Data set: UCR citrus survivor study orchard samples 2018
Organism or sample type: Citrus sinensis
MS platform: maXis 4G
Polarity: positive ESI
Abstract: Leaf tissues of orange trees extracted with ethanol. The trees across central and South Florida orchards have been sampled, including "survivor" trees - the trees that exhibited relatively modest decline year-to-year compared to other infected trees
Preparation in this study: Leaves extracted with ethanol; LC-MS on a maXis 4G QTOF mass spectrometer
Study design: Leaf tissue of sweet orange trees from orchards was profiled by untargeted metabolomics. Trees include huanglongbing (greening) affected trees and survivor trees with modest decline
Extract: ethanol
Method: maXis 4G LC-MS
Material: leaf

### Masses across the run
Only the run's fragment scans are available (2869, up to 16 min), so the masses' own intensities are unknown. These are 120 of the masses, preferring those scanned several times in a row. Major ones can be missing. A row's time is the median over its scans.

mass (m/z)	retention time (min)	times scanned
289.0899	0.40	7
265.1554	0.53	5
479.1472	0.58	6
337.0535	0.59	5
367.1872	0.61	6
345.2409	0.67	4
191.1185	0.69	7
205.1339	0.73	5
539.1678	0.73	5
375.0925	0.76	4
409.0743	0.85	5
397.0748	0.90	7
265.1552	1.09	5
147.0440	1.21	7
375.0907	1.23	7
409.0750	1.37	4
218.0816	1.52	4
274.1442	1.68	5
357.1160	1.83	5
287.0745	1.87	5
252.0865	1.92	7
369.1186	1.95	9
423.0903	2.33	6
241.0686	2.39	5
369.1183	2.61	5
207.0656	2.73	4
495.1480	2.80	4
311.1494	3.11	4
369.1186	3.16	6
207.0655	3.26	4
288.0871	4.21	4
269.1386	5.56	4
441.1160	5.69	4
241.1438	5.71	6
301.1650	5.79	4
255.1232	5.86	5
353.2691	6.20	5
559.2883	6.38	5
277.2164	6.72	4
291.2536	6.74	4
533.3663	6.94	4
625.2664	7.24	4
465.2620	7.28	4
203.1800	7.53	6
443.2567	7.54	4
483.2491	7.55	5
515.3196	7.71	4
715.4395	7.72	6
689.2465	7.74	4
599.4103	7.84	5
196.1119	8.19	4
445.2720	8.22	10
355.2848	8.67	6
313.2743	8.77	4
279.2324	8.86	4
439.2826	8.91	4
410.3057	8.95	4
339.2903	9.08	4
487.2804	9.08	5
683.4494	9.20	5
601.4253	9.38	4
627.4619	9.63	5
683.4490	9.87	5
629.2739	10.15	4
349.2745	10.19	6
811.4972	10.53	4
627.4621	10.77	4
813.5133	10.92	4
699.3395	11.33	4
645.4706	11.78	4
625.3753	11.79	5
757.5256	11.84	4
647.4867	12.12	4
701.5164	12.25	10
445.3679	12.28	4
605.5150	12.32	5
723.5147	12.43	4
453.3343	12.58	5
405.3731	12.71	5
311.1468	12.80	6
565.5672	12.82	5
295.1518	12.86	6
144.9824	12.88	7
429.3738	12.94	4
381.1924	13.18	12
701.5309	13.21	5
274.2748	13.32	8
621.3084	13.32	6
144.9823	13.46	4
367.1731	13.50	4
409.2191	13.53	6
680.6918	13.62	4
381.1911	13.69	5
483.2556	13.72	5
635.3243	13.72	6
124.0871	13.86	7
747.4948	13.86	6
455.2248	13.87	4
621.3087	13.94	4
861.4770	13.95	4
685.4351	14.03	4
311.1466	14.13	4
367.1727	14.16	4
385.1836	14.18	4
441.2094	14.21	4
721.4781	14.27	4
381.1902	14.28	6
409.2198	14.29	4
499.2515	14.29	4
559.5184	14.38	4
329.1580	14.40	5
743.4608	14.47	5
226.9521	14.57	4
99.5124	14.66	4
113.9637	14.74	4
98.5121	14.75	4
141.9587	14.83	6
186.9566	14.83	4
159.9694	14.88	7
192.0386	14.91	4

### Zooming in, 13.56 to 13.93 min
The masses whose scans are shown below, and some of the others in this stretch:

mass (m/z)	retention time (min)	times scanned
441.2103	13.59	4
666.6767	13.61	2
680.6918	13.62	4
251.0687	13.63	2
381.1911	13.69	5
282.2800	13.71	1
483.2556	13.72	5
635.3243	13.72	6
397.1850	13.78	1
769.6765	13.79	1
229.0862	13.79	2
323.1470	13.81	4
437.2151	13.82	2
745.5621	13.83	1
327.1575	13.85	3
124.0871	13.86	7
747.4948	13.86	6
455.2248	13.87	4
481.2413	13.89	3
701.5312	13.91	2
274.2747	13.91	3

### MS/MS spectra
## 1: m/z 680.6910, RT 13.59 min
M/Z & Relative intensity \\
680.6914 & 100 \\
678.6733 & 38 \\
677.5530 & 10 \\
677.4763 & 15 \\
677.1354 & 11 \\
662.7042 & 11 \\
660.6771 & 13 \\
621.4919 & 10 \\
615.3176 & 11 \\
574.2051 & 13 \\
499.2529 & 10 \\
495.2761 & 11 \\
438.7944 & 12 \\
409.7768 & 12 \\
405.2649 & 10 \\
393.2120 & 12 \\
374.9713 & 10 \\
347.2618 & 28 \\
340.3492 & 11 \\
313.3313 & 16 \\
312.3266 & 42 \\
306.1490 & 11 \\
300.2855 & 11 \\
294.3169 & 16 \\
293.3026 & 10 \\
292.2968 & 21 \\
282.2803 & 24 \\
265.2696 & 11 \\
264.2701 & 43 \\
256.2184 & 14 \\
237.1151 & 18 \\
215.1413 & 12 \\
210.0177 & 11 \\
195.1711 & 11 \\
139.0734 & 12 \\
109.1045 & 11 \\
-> Ion formula probably C44H90NO3+. This scan alone may not settle the call.

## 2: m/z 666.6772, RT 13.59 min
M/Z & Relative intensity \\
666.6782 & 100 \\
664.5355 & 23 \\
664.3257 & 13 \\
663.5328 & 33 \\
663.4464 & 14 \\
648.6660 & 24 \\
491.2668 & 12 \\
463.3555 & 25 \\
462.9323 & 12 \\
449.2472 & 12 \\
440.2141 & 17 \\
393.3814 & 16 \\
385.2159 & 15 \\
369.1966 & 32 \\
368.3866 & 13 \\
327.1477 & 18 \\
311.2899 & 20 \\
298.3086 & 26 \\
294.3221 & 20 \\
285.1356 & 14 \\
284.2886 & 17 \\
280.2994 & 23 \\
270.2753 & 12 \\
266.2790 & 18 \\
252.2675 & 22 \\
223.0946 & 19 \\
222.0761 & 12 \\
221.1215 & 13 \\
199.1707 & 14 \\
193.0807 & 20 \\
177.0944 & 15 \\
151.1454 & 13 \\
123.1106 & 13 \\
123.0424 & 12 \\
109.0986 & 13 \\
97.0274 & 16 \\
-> Ion formula probably C43H88NO3+. Some main peaks are unassigned, so the spectrum may be mixed.

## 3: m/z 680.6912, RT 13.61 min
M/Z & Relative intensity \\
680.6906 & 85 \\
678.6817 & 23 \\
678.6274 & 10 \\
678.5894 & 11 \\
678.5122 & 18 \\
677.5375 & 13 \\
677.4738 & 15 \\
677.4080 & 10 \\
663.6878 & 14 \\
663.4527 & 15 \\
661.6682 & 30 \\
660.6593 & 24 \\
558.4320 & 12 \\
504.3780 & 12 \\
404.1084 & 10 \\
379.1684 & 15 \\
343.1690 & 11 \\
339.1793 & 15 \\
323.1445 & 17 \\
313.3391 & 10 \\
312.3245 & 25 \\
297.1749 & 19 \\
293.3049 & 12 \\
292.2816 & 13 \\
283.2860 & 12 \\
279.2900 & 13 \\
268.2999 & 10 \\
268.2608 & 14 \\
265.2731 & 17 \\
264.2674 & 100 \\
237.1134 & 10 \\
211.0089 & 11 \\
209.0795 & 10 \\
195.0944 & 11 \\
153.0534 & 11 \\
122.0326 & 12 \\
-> Ion formula probably C44H90NO3+. This scan alone may not settle the call.

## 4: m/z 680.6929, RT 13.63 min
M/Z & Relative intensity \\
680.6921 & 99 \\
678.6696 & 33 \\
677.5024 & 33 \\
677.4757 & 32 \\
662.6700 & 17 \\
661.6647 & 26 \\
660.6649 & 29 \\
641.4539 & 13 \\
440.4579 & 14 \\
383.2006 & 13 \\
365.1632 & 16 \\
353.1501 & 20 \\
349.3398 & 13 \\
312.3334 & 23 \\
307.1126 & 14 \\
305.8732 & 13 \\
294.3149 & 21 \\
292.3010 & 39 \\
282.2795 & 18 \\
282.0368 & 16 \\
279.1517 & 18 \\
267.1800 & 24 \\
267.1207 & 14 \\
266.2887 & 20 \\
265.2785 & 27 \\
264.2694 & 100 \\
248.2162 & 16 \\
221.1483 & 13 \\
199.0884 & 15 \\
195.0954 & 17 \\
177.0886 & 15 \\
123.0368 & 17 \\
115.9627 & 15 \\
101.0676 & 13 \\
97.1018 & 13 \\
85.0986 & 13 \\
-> Ion formula probably C44H90NO3+.

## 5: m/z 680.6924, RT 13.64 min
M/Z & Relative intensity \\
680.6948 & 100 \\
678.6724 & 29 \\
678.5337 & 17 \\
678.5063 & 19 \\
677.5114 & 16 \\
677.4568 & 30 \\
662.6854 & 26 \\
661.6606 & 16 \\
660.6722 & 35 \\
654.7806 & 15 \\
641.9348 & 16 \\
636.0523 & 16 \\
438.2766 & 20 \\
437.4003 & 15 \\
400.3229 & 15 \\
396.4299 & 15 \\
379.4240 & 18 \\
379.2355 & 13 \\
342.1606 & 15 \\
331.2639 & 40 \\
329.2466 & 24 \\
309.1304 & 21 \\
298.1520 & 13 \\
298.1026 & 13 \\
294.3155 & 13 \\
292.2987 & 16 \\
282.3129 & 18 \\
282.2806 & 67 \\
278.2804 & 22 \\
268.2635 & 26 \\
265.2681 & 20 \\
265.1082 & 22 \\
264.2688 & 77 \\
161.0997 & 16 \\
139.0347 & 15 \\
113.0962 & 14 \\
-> Likely formula C44H89NO3 ([M+H]+, ion C44H90NO3+).

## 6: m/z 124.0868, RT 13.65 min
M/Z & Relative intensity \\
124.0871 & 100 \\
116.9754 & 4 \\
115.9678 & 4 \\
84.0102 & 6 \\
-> Ion formula probably C6H10N3+.

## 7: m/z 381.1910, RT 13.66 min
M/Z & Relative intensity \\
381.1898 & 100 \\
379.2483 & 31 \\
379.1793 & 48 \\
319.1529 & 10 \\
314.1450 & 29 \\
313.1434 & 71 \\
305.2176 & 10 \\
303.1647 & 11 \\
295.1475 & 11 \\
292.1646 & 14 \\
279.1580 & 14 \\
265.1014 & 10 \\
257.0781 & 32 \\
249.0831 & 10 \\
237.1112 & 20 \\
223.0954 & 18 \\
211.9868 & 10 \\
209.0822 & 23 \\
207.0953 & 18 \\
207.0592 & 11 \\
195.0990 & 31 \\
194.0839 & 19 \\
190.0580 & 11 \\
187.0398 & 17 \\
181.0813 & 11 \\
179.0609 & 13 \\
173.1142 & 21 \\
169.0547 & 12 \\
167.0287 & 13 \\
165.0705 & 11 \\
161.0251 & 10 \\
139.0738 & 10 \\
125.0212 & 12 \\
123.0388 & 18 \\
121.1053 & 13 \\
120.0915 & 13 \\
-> Ion formula probably C20H29O7+. Some main peaks are unassigned, so the spectrum may be mixed.

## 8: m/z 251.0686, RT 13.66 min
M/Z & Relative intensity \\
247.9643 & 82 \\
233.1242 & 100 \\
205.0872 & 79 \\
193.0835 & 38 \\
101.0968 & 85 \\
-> Ion formula probably C14H12NaO3+. Another ion of the same compound would help confirm this.

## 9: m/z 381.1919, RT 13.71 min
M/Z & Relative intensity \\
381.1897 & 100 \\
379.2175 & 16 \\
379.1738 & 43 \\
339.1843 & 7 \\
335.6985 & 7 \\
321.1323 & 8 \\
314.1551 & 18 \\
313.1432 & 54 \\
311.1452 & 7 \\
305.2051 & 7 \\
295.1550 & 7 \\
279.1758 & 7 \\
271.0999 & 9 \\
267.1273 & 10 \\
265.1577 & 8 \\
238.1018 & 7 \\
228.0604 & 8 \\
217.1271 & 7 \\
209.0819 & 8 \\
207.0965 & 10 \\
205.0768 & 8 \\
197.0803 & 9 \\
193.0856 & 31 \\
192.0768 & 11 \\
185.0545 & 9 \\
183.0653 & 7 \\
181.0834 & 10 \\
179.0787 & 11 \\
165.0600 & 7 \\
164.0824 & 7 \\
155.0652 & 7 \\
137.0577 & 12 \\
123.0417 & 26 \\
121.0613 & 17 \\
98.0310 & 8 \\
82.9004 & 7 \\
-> Ion formula probably C20H29O7+. This scan alone may not settle the call.

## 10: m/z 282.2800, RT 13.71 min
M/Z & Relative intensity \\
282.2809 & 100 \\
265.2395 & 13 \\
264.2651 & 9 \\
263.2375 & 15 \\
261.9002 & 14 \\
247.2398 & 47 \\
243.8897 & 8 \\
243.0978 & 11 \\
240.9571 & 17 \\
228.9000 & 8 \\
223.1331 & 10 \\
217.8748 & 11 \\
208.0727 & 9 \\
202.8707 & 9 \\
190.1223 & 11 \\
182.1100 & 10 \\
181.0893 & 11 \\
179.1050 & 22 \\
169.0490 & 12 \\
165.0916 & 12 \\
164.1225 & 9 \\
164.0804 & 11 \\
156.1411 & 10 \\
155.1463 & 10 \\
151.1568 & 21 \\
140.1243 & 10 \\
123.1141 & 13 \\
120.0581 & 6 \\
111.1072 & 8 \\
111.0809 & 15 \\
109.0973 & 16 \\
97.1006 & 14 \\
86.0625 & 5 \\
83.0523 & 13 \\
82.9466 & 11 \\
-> Ion formula probably C18H36NO+.

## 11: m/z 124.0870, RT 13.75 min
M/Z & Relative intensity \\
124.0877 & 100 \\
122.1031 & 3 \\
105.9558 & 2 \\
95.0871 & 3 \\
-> Ion formula probably C6H10N3+.

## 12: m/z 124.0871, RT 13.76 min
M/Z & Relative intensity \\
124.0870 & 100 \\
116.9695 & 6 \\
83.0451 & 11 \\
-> Ion formula probably C6H10N3+. This scan alone may not settle the call.

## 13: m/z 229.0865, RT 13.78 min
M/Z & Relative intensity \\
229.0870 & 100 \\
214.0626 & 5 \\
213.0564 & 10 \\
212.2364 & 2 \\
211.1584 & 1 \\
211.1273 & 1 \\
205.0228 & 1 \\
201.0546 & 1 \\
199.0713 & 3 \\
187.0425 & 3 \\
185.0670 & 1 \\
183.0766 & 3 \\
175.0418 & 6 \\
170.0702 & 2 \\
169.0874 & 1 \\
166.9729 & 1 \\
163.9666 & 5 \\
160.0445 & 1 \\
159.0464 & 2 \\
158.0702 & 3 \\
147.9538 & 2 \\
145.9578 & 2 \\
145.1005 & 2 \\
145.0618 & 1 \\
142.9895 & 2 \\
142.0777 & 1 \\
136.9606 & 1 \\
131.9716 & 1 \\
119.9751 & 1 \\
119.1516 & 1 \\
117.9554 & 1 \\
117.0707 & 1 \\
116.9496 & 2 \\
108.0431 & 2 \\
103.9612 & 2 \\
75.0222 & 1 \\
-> Ion formula probably C14H13O3+.

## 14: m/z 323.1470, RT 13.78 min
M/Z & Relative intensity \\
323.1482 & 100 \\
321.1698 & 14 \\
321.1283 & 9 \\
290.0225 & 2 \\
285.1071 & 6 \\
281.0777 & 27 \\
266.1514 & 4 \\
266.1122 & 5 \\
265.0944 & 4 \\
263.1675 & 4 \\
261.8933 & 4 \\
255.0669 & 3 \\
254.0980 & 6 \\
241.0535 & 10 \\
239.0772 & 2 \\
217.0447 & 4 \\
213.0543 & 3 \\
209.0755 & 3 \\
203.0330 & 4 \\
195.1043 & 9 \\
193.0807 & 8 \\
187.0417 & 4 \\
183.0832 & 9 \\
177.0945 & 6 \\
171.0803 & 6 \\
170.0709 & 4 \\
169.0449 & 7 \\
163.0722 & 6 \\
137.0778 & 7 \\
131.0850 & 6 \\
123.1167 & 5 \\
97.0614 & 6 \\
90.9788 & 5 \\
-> Low-mass fragments fit 170.0709 C10H8N3+, 131.0850 C10H11+, 123.1167 C9H15+.

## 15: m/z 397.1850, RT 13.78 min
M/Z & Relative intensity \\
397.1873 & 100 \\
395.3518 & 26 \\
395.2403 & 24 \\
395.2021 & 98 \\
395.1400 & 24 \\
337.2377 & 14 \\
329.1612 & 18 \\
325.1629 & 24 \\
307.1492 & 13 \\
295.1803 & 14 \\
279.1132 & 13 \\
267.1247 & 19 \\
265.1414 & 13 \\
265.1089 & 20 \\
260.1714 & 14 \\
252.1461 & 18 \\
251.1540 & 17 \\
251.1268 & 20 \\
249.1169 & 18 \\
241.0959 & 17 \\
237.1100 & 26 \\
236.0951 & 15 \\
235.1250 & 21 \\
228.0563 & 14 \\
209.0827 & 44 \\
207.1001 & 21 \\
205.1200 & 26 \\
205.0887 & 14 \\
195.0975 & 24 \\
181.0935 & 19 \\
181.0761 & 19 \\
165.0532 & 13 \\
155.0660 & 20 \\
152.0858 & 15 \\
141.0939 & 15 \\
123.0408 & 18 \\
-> Losses from the precursor: C5H8O4 to 265.1414, C6H10O4 to 251.1268.

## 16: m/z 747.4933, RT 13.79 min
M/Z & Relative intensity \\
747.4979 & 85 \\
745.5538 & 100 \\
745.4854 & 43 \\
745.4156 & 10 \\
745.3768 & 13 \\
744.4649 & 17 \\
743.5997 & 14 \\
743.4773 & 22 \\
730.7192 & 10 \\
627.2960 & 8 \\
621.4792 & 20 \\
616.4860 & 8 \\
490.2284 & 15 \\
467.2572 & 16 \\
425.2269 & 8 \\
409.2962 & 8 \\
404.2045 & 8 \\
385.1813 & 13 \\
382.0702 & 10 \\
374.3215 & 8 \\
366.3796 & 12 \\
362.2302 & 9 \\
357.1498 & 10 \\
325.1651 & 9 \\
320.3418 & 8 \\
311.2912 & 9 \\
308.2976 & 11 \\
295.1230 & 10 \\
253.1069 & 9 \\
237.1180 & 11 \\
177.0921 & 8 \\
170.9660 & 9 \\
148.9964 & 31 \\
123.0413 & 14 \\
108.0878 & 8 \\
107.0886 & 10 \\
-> Ion formula C41H73NaO8P+; adduct and structure open. This scan alone may not settle the call.

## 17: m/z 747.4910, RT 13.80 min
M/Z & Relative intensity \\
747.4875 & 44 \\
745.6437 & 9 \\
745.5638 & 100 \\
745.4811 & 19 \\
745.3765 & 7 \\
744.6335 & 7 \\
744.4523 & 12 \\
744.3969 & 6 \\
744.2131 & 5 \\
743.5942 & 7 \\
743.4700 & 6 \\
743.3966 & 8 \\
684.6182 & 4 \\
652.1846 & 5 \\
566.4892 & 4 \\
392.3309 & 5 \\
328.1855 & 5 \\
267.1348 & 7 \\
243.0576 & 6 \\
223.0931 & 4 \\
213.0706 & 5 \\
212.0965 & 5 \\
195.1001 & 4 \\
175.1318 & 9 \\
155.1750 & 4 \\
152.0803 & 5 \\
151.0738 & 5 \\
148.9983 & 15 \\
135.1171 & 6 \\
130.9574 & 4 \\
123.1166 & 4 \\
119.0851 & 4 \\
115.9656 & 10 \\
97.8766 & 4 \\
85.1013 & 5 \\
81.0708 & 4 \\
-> Ion formula probably C41H73NaO8P+. This scan alone may not settle the call.

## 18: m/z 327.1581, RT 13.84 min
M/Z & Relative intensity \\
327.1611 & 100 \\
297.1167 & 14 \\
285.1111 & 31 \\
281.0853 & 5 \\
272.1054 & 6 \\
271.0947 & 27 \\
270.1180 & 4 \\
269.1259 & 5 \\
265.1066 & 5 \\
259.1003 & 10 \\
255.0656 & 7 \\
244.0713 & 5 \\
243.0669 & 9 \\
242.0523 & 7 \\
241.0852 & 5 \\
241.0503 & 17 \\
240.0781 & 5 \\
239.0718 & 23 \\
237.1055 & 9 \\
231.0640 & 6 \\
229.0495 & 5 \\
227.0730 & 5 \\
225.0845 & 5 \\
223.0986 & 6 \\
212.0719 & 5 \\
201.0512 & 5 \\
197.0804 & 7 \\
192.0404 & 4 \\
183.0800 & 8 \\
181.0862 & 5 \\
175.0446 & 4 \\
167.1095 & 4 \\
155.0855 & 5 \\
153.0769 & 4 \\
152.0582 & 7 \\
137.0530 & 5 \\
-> Ion formula probably C20H23O4+. This scan alone may not settle the call.

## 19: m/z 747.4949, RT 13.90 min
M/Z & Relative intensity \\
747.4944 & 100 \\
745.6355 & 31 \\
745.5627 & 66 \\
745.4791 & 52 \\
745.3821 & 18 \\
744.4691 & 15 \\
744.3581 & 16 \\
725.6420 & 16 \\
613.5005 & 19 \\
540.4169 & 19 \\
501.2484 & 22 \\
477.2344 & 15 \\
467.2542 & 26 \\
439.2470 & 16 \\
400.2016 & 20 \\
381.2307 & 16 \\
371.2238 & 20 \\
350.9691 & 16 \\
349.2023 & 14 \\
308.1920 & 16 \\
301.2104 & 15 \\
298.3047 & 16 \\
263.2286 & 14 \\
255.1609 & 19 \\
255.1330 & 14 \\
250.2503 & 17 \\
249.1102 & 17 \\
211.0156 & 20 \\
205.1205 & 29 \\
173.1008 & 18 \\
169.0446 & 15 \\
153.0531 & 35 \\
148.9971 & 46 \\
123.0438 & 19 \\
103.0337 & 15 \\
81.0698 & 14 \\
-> Ion formula probably C41H73NaO8P+. This scan alone may not settle the call.

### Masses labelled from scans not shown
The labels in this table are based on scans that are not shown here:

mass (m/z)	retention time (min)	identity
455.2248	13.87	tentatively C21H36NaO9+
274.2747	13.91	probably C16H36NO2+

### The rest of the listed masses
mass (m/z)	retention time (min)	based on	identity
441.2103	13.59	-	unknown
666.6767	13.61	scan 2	tentatively C43H88NO3+ (the spectrum may be mixed)
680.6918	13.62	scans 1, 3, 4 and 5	probably C44H89NO3 [M+H]+
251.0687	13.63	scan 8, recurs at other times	tentatively C14H12NaO3+ (perhaps background, or a peak's tail)
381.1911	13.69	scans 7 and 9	tentatively C20H29O7+ (the spectrum may be mixed)
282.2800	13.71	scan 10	tentatively C18H36NO+
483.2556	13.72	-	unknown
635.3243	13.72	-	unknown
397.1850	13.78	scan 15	unknown
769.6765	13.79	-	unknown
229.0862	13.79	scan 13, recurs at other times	tentatively C14H13O3+ (perhaps background, or a peak's tail)
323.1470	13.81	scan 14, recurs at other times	unknown (perhaps background, or a peak's tail)
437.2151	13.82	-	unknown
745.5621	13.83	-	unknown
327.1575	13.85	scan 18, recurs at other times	tentatively C20H23O4+ (perhaps background, or a peak's tail)
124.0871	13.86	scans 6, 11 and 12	tentatively C6H10N3+
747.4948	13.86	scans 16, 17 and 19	probably C41H73NaO8P+
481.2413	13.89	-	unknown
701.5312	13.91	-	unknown